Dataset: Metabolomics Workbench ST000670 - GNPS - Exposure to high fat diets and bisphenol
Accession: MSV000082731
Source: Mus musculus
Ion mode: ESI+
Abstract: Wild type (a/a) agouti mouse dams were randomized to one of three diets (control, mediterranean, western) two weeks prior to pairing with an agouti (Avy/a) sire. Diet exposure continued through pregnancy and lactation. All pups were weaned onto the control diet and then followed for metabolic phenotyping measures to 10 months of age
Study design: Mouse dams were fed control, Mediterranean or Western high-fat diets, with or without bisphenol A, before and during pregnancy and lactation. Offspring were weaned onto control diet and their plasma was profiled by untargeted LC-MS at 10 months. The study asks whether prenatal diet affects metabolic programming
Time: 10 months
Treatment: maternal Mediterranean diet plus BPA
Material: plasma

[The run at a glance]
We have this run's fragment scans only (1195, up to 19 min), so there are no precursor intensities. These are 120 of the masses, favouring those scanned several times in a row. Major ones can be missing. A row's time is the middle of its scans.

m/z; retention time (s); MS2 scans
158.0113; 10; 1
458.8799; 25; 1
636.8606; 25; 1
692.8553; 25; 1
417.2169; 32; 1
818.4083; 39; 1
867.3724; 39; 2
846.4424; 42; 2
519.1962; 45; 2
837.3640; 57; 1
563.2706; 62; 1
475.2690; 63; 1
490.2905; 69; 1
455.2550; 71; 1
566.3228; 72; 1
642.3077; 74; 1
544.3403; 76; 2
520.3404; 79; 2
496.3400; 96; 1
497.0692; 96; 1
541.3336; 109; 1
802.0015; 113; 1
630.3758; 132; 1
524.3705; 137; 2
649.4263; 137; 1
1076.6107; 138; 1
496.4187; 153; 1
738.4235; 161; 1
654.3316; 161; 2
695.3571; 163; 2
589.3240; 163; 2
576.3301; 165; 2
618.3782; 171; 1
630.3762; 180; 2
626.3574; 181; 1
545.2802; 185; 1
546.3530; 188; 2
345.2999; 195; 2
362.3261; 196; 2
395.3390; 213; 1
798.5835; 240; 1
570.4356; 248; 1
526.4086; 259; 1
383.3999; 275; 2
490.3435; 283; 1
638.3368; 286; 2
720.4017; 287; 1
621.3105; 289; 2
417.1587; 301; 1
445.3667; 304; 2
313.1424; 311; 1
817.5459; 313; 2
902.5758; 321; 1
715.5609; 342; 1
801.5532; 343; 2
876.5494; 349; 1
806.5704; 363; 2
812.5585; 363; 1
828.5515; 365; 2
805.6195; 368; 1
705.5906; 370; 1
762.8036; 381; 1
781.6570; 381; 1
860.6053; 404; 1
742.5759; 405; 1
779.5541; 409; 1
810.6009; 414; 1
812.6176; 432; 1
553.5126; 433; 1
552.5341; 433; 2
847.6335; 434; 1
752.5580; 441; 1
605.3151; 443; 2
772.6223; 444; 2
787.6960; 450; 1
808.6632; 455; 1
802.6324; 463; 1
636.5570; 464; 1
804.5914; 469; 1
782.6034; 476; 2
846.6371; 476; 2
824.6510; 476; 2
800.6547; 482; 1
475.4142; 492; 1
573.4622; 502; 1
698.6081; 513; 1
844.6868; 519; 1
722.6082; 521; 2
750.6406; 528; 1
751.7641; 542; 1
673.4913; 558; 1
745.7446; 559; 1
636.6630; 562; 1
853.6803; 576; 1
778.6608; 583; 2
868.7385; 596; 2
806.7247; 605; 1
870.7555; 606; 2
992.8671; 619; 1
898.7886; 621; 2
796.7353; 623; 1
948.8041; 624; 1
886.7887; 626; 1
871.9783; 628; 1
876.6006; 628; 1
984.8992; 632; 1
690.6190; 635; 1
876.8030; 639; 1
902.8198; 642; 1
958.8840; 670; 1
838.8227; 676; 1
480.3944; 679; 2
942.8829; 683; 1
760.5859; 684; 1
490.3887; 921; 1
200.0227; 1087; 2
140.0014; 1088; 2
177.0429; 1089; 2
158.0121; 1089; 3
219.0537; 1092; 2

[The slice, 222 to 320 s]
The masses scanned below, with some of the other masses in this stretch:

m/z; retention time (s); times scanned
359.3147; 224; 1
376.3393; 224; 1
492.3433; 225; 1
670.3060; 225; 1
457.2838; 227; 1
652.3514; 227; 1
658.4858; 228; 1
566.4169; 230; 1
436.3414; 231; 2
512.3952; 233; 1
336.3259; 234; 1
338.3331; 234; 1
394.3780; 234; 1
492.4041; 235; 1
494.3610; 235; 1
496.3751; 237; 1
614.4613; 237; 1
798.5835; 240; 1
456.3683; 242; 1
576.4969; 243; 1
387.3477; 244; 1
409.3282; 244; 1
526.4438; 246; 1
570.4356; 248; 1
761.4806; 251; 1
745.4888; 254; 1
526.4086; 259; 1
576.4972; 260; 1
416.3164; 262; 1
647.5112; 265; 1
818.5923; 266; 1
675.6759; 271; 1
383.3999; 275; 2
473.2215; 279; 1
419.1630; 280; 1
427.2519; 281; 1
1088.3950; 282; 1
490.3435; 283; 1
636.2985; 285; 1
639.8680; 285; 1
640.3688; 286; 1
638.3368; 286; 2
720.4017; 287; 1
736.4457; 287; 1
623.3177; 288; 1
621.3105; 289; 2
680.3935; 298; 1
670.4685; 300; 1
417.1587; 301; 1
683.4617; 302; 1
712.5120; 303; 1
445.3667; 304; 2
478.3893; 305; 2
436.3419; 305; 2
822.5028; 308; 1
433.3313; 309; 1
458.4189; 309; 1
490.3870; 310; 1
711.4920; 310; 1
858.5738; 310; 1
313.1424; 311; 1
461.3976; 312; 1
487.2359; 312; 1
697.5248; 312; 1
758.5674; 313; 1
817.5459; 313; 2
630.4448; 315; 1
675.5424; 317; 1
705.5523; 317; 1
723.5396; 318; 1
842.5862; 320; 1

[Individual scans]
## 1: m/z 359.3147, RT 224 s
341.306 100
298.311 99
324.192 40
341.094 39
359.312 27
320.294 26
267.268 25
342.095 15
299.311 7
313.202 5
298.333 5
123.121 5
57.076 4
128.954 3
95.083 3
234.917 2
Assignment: Tentatively the lipid MG 18:0 (C21H42O4, [M+H]+).

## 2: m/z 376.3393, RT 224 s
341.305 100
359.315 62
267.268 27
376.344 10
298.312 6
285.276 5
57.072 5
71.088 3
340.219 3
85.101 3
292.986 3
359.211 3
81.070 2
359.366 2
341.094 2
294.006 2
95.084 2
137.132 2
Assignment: Appears at about the same time as scan 1, and together they fit one molecule, C21H42O4, as [M+H]+ there and [M+NH4]+ here. So this ion is probably C21H46NO4+.
Annotated peaks:
267.268 C18H35O+
298.312 C19H40NO+
341.305 C21H41O3+
359.315 C21H43O4+
376.344 C21H46NO4+ precursor

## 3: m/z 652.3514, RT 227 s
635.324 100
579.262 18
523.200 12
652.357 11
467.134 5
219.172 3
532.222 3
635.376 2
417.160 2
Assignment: Ion formula probably C34H56NO7P2+. Confidence 0.57.
Annotated peaks:
523.200 C26H37O7P2+
579.262 C30H45O7P2+
635.324 C34H53O7P2+
652.357 C34H56NO7P2+ precursor

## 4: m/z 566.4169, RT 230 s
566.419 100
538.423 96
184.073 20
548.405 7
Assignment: Likely the lipid LPC 21:0 (C29H60NO7P, [M+H]+). Confidence 0.71.
Annotated peaks:
184.073 C5H15NO4P+
538.423 C28H61NO6P+
548.405 C29H59NO6P+
566.419 C29H61NO7P+ precursor

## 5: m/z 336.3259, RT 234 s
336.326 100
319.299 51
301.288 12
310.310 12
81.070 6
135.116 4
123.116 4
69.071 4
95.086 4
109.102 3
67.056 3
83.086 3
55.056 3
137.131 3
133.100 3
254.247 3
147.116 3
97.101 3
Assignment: C22H42NO+; most likely C22H41NO as [M+H]+. No structure assigned. Confidence 0.83.
Annotated peaks:
69.071 C5H9+
81.070 C6H9+
83.086 C6H11+
95.086 C7H11+
97.101 C7H13+
109.102 C8H13+
123.116 C9H15+
147.116 C11H15+
254.247 C16H32NO+
301.288 C22H37+
310.310 C20H40NO+
319.299 C22H39O+
336.326 C22H42NO+ precursor

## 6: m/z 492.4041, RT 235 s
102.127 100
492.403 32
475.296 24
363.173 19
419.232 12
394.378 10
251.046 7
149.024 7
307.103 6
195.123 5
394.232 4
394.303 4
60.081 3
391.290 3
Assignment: Ion formula probably C30H54NO4+. This scan alone may not settle the call. Confidence 0.74.
Annotated peaks:
102.127 C6H16N+
149.024 C8H5O3+
492.403 C30H54NO4+ precursor

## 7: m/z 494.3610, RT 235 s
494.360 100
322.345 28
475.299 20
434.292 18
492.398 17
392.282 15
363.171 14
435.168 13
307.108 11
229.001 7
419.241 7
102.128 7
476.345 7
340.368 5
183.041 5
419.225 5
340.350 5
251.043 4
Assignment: Ion formula C25H53NO6P+; adduct and structure open. This scan alone may not settle the call.

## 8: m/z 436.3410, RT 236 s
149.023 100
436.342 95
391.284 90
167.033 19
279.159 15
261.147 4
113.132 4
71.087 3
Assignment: C26H46NO4+; most likely C26H42O4 as [M+NH4]+. No structure assigned. Confidence 0.94. Likely class: Benzene and substituted derivatives.
Annotated peaks:
113.132 C8H17+
149.023 C8H5O3+
167.033 C8H7O4+
279.159 C16H23O4+
391.284 C24H39O4+
436.342 C26H46NO4+ precursor

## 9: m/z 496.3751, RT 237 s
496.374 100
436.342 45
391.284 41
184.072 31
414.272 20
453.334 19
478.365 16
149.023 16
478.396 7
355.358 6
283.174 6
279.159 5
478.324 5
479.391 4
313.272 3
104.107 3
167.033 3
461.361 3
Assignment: Ion formula C25H55NO6P+; adduct and structure open. This scan alone may not settle the call. Confidence 0.95.
Annotated peaks:
104.107 C5H14NO+
184.072 C5H15NO4P+
355.358 C23H47O2+
453.334 C23H50O6P+
478.365 C25H53NO5P+
496.374 C25H55NO6P+ precursor

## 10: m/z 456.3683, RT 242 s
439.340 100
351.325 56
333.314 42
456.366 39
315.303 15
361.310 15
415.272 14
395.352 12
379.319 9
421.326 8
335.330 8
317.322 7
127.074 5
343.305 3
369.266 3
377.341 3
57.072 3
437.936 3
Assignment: C26H50NO5+; most likely C26H46O5 as [M+NH4]+. No structure assigned. Confidence 0.98. Likely class: Fatty Acyls.
Annotated peaks:
127.074 C7H11O2+
315.303 C23H39+
317.322 C23H41+
333.314 C23H41O+
335.330 C23H43O+
351.325 C23H43O2+
361.310 C24H41O2+
379.319 C24H43O3+
395.352 C25H47O3+
439.340 C26H47O5+
456.366 C26H50NO5+ precursor
Structure candidates for C26H46O5 [M+NH4]+, most likely first:
CCCCCCCCCCCCCCCCCC=C1CC(CO)(COC(C)=O)OC1=O (0.46)
something else (0.54)

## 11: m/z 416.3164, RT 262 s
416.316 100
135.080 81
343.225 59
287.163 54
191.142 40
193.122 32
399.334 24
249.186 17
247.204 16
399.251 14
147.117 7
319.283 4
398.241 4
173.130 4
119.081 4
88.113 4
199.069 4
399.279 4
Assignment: Ion formula C26H42NO3+; adduct and structure open. Confidence 0.93. Likely class: Benzene and substituted derivatives.
Annotated peaks:
135.080 C9H11O+
147.117 C11H15+
191.142 C13H19O+
193.122 C12H17O2+
249.186 C16H25O2+
287.163 C18H23O3+
343.225 C22H31O3+
416.316 C26H42NO3+ precursor
Structure candidates for C26H38O3 [M+NH4]+, most likely first:
CC(C)(C)c1ccc(OCCCOCCCOc2ccc(C(C)(C)C)cc2)cc1 (in silico) (0.11)
something else (0.89)

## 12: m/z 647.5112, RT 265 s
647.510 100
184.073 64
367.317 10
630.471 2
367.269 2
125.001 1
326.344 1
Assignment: Lipid: SM 30:1;O2 (C35H71N2O6P, [M+H]+).
Annotated peaks:
184.073 C5H15NO4P+
647.510 C35H72N2O6P+ precursor

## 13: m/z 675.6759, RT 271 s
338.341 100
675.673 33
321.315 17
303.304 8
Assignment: Ion formula C44H87N2O2+; adduct and structure open. Confidence 0.98. Likely class: Fatty Acyls.
Annotated peaks:
303.304 C22H39+
321.315 C22H41O+
338.341 C22H44NO+
675.673 C44H87N2O2+ precursor

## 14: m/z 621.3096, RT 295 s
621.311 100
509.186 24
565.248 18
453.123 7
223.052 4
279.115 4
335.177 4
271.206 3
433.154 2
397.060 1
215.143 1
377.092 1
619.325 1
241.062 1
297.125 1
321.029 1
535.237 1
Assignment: C33H51O7P2+; most likely C33H50O7P2 as [M+H]+. No structure assigned. Confidence 0.93. Likely class: Benzene and substituted derivatives.
Annotated peaks:
215.143 C15H19O+
223.052 C11H12O3P+
271.206 C19H27O+
279.115 C15H20O3P+
397.060 C17H19O7P2+
433.154 C19H31O7P2+
453.123 C21H27O7P2+
509.186 C25H35O7P2+
565.248 C29H43O7P2+
621.311 C33H51O7P2+ precursor

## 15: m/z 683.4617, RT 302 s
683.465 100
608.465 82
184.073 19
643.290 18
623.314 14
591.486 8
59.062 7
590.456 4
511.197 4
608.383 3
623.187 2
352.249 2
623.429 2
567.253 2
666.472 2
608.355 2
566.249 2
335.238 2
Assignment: Ion formula probably C33H68N2O10P+. Confidence 0.56.
Annotated peaks:
184.073 C5H15NO4P+
590.456 C32H65NO6P+
608.465 C32H67NO7P+
683.465 C33H68N2O10P+ precursor

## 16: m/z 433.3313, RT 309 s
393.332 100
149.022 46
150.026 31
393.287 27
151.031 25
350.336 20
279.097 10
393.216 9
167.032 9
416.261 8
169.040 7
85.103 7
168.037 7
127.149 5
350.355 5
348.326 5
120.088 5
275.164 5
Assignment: Ion formula probably C27H45O4+. Some main peaks are unassigned, so the spectrum may be mixed.

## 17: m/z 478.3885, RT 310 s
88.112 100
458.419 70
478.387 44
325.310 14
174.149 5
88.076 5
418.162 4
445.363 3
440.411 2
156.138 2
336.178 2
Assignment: Ion formula probably C29H52NO4+. This scan alone may not settle the call. Confidence 0.85.
Annotated peaks:
88.076 C4H10NO+
88.112 C5H14N+
174.149 C9H20NO2+
325.310 C21H41O2+
478.387 C29H52NO4+ precursor

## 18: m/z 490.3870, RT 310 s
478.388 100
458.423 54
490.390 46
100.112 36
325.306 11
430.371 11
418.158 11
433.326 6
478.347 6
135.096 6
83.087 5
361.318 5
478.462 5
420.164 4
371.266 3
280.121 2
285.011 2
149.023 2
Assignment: Small ions: 100.112 C6H14N+, 83.087 C6H11+. No confident formula. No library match.

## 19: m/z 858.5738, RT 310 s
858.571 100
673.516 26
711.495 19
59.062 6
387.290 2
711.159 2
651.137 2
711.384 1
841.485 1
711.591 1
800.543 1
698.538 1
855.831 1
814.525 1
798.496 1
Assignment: Ion formula probably C50H76N5O7+. Another ion of the same compound would help confirm this. Confidence 0.52.
Annotated peaks:
387.290 C25H39O3+
711.591 C47H75N4O+
858.571 C50H76N5O7+ precursor

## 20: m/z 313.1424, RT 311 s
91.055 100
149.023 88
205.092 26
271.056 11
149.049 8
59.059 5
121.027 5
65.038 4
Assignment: Likely Benzyl butyl phthalate, CCCCOC(=O)c1ccccc1C(=O)OCc1ccccc1 or a close isomer (C19H20O4, [M+H]+). Confidence 0.78. Likely class: Benzene and substituted derivatives.
Annotated peaks:
91.055 C7H7+
149.023 C8H5O3+
Structure candidates for C19H20O4 [M+H]+, most likely first:
Benzyl butyl phthalate, CCCCOC(=O)c1ccccc1C(=O)OCc1ccccc1 (0.43)
something else (0.57)

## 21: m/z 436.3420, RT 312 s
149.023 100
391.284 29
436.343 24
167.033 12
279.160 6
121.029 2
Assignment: C26H46NO4+; most likely C26H42O4 as [M+NH4]+. No structure assigned. Confidence 0.88. Likely class: Benzene and substituted derivatives. This scan alone may not settle the call.
Annotated peaks:
149.023 C8H5O3+
167.033 C8H7O4+
279.160 C16H23O4+
391.284 C24H39O4+
436.343 C26H46NO4+ precursor

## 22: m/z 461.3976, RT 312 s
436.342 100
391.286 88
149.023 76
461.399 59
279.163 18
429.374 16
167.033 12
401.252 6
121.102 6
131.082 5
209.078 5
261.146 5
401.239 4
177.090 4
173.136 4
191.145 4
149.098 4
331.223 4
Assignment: Ion formula probably C30H53O3+. This scan alone may not settle the call. Some main peaks are unassigned, so the spectrum may be mixed.

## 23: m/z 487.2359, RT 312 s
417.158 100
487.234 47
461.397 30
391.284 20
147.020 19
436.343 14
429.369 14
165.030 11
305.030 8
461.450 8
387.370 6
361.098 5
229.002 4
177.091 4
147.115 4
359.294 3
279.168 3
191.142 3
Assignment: Ion formula probably C24H41O6P2+. Confidence 0.69.
Annotated peaks:
147.020 C5H8O3P+
229.002 C5H11O6P2+
361.098 C15H23O6P2+
417.158 C19H31O6P2+
487.234 C24H41O6P2+ precursor
Structure candidates for C24H40O6P2 [M+H]+, most likely first:
CC(C)(C)COP1OCC2(CO1)COP(Oc1ccc(C(C)(C)C)cc1C(C)(C)C)OC2 (in silico) (0.18)
something else (0.82)

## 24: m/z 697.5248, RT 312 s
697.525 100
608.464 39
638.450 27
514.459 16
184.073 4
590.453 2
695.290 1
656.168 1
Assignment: C37H75N2NaO6P+; most likely C37H75N2O6P as [M+Na]+. No structure assigned. Confidence 0.98. Likely class: Sphingolipids.
Annotated peaks:
638.450 C34H66NNaO6P+
697.525 C37H75N2NaO6P+ precursor

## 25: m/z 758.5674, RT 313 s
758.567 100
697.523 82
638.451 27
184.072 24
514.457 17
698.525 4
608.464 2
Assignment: Ion formula probably C42H81NO8P+. This scan alone may not settle the call.

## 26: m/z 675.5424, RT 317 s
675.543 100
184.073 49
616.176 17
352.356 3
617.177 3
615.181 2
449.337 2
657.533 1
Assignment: Elutes with scan 24, and the two masses fit one molecule, C37H75N2O6P, as [M+Na]+ there and [M+H]+ here. SM 32:1;O2, C37H75N2O6P, [M+H]+; sphingomyelin by its class-specific fragments.
Annotated peaks:
184.073 C5H15NO4P+
352.356 C23H46NO+
675.543 C37H76N2O6P+ precursor

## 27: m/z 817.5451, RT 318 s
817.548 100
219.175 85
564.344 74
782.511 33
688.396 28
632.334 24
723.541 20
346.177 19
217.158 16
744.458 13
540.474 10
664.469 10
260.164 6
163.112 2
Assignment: C48H73N4O7+; most likely C48H69N3O7 as [M+NH4]+. No structure assigned. Confidence 0.74. Likely class: Benzene and substituted derivatives.
Annotated peaks:
217.158 C15H21O+
219.175 C15H23O+
260.164 C16H22NO2+
346.177 C18H24N3O4+
564.344 C33H46N3O5+
632.334 C36H46N3O7+
688.396 C40H54N3O7+
744.458 C44H62N3O7+
782.511 C48H68N3O6+
817.548 C48H73N4O7+ precursor
Structure candidates for C48H69N3O7 [M+NH4]+, most likely first:
CC(C)(C)c1cc(Cn2c(=O)n(Cc3cc(C(C)(C)C)c(O)c(C(C)(C)C)c3)c(=O)n(C(O)c3cc(C(C)(C)C)c(O)c(C(C)(C)C)c3)c2=O)cc(C(C)(C)C)c1O (in silico) (0.12)
CC(C)(C)c1cc(Cn2c(=O)n(Cc3cc(C(C)(C)C)c(O)c(C(C)(C)C)c3)c(=O)n(Cc3cc(C(C)(C)C)c(O)c(C(C)(C)CO)c3)c2=O)cc(C(C)(C)C)c1O (in silico) (0.04)
something else (0.84)

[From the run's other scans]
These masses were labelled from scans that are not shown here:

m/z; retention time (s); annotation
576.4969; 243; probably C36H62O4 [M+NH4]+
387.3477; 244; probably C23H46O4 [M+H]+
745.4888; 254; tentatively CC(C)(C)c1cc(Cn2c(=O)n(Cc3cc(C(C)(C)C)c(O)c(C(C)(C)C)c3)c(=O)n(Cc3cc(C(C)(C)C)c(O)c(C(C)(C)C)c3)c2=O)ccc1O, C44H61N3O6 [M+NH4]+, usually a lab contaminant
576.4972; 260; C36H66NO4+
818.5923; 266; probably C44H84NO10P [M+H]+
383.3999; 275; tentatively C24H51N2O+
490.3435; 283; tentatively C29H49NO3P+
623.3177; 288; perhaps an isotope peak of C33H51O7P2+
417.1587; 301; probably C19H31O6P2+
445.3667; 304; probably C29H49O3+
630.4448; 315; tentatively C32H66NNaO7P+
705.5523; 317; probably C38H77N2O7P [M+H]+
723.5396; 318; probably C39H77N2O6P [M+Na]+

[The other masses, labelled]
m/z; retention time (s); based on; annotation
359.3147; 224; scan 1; tentatively MG 18:0, C21H42O4 [M+H]+
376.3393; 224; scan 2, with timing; probably [M+NH4]+ of the molecule that gives 359.3147 (tentatively MG 18:0)
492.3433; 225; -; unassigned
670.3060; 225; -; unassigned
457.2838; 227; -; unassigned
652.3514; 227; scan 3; tentatively C34H56NO7P2+
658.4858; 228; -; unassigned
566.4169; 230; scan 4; likely LPC 21:0, C29H60NO7P [M+H]+
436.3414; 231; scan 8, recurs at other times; probably C26H42O4 [M+NH4]+ (perhaps background, or a peak's tail)
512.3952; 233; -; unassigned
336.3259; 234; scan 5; probably C22H41NO [M+H]+
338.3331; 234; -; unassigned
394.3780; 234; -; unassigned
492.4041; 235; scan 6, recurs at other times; tentatively C30H54NO4+ (perhaps background, or a peak's tail)
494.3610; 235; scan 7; probably C25H53NO6P+
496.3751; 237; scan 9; probably C25H55NO6P+
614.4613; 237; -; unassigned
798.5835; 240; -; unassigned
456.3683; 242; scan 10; probably C26H46O5 [M+NH4]+
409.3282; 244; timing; probably [M+Na]+ of the molecule that gives 387.3477 (C23H46O4)
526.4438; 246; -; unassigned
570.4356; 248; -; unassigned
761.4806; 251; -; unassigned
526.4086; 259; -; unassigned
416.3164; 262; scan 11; C26H42NO3+
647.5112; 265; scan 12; SM 30:1;O2, C35H71N2O6P [M+H]+
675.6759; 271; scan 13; C44H87N2O2+
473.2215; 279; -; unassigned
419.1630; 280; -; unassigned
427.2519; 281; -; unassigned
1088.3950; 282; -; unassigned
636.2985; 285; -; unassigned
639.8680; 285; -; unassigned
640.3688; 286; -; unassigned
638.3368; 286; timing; probably [M+NH4]+ of the molecule that gives 621.3105 (C33H50O7P2)
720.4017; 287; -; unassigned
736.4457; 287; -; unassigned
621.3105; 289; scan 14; probably C33H50O7P2 [M+H]+
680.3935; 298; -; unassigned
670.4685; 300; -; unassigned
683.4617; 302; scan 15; tentatively C33H68N2O10P+
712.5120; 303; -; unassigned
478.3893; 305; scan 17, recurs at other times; tentatively C29H52NO4+ (perhaps background, or a peak's tail)
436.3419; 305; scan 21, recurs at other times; probably C26H42O4 [M+NH4]+ (perhaps background, or a peak's tail)
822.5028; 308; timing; probably [M+Na]+ of the molecule that gives 817.5459 (C48H69N3O7)
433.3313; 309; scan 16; tentatively C27H45O4+ (the spectrum may be mixed)
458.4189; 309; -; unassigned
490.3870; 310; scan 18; unassigned
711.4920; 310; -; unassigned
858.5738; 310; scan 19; tentatively C50H76N5O7+
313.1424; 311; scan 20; likely Benzyl butyl phthalate or an isomer, C19H20O4 [M+H]+, usually a lab contaminant
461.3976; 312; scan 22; tentatively C30H53O3+ (the spectrum may be mixed)
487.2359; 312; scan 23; tentatively C24H41O6P2+
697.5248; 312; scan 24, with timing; probably [M+Na]+ of the molecule that gives 675.5424 (SM 32:1;O2)
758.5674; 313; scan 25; tentatively C42H81NO8P+
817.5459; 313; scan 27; probably C48H69N3O7 [M+NH4]+
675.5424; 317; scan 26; SM 32:1;O2, C37H75N2O6P [M+H]+
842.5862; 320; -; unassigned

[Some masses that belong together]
- At 224 s, 2 masses probably come from one molecule, tentatively MG 18:0 (C21H42O4): 359.3147 [M+H]+ and 376.3393 [M+NH4]+.
- At 244 s, 2 masses probably come from one molecule, C23H46O4: 387.3477 [M+H]+ and 409.3282 [M+Na]+.
- At 289 s, 2 masses probably come from one molecule, C33H50O7P2: 621.3105 [M+H]+ and 638.3368 [M+NH4]+.
- At 313 s, 2 masses probably come from one molecule, C48H69N3O7: 817.5459 [M+NH4]+ and 822.5028 [M+Na]+.
- At 317 s, 2 masses probably come from one molecule, SM 32:1;O2 (C37H75N2O6P): 675.5424 [M+H]+ and 697.5248 [M+Na]+.